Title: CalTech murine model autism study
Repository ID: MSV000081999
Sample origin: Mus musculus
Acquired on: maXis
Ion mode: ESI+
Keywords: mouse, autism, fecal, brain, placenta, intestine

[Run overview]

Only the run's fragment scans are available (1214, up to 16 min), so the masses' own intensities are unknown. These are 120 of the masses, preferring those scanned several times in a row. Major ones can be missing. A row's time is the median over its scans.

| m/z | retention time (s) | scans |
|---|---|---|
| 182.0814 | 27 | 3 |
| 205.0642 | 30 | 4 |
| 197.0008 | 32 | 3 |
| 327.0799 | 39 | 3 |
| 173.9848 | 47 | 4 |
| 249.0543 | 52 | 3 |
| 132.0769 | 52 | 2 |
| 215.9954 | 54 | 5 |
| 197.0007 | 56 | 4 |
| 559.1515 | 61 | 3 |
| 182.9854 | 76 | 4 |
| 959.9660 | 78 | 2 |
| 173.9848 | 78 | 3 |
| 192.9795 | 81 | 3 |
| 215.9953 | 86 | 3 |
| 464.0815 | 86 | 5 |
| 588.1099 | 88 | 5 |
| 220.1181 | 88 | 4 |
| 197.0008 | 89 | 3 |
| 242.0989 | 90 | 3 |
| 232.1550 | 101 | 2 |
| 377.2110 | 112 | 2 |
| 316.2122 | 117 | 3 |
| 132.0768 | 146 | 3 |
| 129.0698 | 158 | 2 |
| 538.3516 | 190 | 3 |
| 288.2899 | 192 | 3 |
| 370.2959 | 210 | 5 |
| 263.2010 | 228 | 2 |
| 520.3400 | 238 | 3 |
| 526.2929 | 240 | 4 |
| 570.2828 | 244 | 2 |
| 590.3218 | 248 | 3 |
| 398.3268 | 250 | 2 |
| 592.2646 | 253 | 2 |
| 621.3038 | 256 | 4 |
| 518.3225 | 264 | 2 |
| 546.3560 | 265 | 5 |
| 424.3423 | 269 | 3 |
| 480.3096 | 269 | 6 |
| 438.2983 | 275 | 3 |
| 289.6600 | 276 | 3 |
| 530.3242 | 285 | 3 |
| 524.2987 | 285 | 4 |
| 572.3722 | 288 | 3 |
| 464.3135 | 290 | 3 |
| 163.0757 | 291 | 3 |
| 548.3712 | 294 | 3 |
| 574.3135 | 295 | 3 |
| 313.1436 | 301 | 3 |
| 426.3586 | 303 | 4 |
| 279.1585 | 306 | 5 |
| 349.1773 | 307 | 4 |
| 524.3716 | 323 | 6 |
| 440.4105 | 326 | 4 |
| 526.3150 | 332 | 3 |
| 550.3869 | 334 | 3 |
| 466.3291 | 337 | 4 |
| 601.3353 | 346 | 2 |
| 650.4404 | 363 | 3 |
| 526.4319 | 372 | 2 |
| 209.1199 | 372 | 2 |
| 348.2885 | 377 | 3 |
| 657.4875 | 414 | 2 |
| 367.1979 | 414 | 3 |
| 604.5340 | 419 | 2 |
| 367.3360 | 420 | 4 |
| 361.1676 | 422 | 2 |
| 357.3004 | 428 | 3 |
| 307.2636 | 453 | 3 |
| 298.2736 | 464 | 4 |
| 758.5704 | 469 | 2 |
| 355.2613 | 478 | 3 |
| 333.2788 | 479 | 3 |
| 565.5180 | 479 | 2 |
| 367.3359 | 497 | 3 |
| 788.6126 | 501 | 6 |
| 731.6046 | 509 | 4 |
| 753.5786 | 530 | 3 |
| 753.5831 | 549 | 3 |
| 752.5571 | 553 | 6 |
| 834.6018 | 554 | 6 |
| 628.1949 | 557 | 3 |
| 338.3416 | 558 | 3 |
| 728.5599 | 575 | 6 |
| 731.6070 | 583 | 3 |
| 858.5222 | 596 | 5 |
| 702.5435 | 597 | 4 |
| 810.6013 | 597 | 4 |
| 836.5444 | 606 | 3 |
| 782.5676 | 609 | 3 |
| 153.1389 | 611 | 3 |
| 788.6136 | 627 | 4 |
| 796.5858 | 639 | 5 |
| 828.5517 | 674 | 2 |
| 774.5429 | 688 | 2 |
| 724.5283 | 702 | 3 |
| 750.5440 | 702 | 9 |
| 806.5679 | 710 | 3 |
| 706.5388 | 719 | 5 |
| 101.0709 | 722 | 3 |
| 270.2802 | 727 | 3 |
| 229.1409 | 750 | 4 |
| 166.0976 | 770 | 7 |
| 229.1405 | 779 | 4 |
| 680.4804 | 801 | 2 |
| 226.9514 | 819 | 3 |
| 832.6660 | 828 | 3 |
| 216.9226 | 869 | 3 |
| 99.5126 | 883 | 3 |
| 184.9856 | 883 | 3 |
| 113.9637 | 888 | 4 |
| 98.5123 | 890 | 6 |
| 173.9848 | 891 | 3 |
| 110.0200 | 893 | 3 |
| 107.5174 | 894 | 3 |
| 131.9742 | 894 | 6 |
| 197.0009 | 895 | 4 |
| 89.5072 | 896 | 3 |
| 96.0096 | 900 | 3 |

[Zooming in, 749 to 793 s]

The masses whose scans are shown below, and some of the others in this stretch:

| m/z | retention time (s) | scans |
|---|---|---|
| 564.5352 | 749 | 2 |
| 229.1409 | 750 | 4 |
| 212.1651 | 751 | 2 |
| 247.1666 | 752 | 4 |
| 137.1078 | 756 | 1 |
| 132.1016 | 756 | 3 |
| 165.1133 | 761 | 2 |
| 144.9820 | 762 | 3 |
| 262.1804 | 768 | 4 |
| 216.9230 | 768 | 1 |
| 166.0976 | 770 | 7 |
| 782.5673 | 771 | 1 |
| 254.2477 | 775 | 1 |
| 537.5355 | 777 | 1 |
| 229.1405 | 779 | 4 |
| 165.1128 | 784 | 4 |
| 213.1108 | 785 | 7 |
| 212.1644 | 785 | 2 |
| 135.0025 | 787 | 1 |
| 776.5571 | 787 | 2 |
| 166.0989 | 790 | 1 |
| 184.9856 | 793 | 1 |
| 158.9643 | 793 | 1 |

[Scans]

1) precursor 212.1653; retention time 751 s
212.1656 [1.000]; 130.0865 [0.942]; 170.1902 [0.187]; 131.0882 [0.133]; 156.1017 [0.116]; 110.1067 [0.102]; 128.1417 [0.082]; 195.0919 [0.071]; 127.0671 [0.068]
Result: Ion C12H22NO2+, likely [M+H]+ of C12H21NO2; structure open. This scan alone may not settle the call. (p = 0.78).
Peak assignments: 212.1656 C12H22NO2+ (precursor); 156.1017 C8H14NO2+ loss of C4H8; 130.0865 C6H12NO2+ loss of C6H10
Chance of each structure for C12H21NO2 [M+H]+: 1-(cyclohexylamino)cyclopentane-1-carboxylic acid, O=C(O)C1(NC2CCCCC2)CCCC1 (12%); cyclohexyl piperidine-2-carboxylate, O=C(OC1CCCCC1)C1CCCCN1 (3%); cyclohexyl piperidine-1-carboxylate, O=C(OC1CCCCC1)N1CCCCC1 (3%); something else (82%)

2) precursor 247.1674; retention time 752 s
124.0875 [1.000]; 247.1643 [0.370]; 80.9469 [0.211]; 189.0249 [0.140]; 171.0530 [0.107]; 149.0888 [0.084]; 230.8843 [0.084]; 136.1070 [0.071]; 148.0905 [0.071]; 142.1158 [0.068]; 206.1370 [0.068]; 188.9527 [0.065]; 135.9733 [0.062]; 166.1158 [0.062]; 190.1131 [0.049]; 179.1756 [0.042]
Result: Tentative composition C12H19N6+. This scan alone may not settle the call. (p = 0.90).
Peak assignments: 247.1643 C12H19N6+ (precursor); 124.0875 C6H10N3+

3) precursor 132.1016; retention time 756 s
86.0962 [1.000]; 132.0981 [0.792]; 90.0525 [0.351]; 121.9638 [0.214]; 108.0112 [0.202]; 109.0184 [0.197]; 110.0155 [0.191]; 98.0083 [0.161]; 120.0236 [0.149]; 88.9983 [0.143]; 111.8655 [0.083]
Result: Precursor loses CH2O2 to 86.0962. By mass alone: 86.0962 C5H12N+. Commonly read as 86.0962 (leucine or isoleucine immonium), though other structures fit.

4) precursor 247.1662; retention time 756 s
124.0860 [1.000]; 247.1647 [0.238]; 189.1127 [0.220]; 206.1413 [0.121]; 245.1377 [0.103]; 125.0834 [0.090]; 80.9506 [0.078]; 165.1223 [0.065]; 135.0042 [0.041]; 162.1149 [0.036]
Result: Tentative composition C12H19N6+. This scan alone may not settle the call.

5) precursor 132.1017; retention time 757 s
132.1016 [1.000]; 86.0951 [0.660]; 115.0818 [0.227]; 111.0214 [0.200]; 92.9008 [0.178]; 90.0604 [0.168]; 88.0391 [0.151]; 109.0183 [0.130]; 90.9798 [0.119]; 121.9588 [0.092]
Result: Ion C6H14NO2+, likely [M+H]+ of C6H13NO2; structure open.

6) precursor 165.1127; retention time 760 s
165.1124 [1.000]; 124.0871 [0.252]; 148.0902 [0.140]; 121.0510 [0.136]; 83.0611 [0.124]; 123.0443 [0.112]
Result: Tentative composition C8H13N4+. This scan alone may not settle the call. (p = 0.65).
Peak assignments: 165.1124 C8H13N4+ (precursor); 124.0871 C6H10N3+ loss of C2H3N; 121.0510 C5H5N4+ loss of C3H8; 83.0611 C4H7N2+ loss of C4H6N2

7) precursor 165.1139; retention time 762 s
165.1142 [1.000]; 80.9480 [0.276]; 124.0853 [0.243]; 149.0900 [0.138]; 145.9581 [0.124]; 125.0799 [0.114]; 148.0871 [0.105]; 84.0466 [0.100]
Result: Tentative composition C8H13N4+. This scan alone may not settle the call.

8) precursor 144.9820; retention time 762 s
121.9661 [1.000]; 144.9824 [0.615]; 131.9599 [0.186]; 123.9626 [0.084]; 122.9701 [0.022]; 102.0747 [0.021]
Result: Reads as inorganic or metal-containing ion. (p = 0.80)

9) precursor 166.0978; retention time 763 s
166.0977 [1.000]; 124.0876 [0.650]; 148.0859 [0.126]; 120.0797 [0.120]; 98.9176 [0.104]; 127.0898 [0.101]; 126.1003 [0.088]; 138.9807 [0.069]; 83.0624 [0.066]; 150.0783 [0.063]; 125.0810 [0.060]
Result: Composition C8H12N3O+; not identified further. This scan alone may not settle the call.

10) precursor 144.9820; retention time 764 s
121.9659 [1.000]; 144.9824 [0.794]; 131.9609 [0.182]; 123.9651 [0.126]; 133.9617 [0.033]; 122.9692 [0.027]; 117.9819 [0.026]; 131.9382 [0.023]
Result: Reads as inorganic or metal-containing ion. (p = 0.80)

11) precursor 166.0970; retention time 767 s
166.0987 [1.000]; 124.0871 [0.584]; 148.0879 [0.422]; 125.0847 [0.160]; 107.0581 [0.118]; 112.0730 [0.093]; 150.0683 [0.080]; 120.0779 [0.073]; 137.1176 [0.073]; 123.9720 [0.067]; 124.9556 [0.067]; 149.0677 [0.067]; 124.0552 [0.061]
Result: Ion C8H12N3O+, likely [M+H]+ of C8H11N3O; structure open. (p = 0.89).
Peak assignments: 166.0987 C8H12N3O+ (precursor); 148.0879 C8H10N3+ loss of H2O; 124.0871 C6H10N3+ loss of C2H2O
Chance of each structure for C8H11N3O [M+H]+: N-(4,6-dimethylpyrimidin-2-yl)acetamide, CC(=O)Nc1nc(C)cc(C)n1 (23%); N-(2,4-diaminophenyl)acetamide, CC(=O)Nc1ccc(N)cc1N (5%); something else (72%)

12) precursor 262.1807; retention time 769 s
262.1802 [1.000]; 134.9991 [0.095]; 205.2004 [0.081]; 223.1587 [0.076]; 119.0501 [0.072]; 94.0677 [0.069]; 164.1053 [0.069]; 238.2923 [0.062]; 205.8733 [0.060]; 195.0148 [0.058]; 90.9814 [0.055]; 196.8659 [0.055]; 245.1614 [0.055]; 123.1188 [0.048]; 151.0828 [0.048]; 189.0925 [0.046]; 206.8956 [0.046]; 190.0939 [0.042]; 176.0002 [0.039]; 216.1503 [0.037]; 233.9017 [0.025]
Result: Composition C16H24NO2+; not identified further. This scan alone may not settle the call.

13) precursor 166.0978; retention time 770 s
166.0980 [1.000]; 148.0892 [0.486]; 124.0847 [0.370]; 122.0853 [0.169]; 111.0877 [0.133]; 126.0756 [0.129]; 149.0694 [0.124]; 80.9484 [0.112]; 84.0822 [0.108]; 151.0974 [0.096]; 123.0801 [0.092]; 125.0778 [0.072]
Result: Composition C8H12N3O+; not identified further. This scan alone may not settle the call.

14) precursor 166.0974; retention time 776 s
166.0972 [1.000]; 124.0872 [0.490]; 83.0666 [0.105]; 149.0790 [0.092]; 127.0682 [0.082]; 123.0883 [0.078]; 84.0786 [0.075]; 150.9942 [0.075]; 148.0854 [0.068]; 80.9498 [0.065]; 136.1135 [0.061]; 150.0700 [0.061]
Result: Composition C8H12N3O+; not identified further. This scan alone may not settle the call.

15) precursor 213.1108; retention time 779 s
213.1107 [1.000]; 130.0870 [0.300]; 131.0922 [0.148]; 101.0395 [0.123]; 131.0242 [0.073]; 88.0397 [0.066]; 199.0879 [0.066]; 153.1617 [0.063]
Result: No annotation.

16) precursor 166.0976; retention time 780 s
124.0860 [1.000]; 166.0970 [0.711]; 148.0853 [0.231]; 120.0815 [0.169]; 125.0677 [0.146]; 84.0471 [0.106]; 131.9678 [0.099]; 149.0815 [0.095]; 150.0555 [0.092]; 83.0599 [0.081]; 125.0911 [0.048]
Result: Composition C8H12N3O+; not identified further. This scan alone may not settle the call.

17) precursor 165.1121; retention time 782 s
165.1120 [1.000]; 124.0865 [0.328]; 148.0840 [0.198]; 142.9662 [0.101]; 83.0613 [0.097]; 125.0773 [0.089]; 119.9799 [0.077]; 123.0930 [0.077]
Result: Tentative composition C6H14N4Na+. The call may need more than this one scan. (p = 0.68).
Peak assignments: 165.1120 C6H14N4Na+ (precursor); 148.0840 C6H11N3Na+ loss of NH3; 124.0865 C6H10N3+; 83.0613 C4H7N2+ loss of C2H7N2Na

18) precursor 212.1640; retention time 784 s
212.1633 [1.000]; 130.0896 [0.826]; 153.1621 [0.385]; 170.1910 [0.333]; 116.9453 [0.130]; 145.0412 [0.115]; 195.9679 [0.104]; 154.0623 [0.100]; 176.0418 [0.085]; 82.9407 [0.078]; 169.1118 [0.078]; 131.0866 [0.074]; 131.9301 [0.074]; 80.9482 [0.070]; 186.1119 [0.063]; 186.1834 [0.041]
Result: Not annotated.

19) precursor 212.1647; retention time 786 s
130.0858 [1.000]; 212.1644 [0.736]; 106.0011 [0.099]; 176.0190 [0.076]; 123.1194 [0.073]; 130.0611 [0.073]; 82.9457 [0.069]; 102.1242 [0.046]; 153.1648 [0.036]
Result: Ion C12H22NO2+, likely [M+H]+ of C12H21NO2; structure open. (p = 0.82).
Peak assignments: 212.1644 C12H22NO2+ (precursor); 130.0858 C6H12NO2+ loss of C6H10

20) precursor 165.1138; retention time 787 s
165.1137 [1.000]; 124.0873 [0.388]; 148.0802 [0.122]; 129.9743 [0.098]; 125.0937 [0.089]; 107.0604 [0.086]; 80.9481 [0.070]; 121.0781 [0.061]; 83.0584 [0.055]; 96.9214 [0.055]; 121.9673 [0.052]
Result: Tentative composition C8H13N4+.

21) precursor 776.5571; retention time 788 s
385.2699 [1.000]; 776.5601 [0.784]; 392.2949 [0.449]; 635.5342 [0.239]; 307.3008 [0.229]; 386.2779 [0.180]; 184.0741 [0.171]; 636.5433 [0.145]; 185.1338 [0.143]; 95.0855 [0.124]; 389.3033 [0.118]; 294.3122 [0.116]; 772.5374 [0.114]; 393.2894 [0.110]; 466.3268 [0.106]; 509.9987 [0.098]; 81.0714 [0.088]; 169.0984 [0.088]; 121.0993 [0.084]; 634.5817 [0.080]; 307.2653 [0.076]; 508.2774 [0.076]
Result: Composition C45H79NO7P+; not identified further.

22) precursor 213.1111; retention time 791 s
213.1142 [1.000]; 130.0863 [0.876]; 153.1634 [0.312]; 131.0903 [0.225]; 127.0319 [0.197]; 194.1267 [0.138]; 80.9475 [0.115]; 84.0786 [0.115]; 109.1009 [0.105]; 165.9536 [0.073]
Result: By mass alone: 109.1009 C8H13+.

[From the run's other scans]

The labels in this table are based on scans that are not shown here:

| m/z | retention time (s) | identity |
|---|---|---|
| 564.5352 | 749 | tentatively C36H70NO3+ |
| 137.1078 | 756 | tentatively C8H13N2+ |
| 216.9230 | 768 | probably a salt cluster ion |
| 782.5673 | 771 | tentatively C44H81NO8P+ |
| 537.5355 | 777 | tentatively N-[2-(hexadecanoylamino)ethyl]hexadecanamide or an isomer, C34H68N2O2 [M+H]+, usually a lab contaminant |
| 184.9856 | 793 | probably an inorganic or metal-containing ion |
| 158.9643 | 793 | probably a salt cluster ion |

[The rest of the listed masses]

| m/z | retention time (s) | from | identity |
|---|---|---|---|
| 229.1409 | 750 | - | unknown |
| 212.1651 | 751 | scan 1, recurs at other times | probably C12H21NO2 [M+H]+ (perhaps background, or a peak's tail) |
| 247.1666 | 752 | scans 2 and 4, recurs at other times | tentatively C12H19N6+ (perhaps background, or a peak's tail) |
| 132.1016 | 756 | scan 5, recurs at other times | probably C6H13NO2 [M+H]+ (perhaps background, or a peak's tail) |
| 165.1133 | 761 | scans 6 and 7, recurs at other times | tentatively C8H13N4+ (perhaps background, or a peak's tail) |
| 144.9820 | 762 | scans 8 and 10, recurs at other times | probably an inorganic or metal-containing ion (perhaps background, or a peak's tail) |
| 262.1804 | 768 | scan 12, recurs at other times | probably C16H24NO2+ (perhaps background, or a peak's tail) |
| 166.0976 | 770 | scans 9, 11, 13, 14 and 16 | probably C8H11N3O [M+H]+ |
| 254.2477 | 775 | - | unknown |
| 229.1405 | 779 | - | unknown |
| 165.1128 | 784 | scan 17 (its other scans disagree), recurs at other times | tentatively C6H14N4Na+ (perhaps background, or a peak's tail) |
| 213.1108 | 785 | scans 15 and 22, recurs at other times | unknown (perhaps background, or a peak's tail) |
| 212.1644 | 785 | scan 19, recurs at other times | probably C12H21NO2 [M+H]+ (perhaps background, or a peak's tail) |
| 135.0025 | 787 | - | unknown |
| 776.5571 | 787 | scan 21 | probably C45H79NO7P+ |
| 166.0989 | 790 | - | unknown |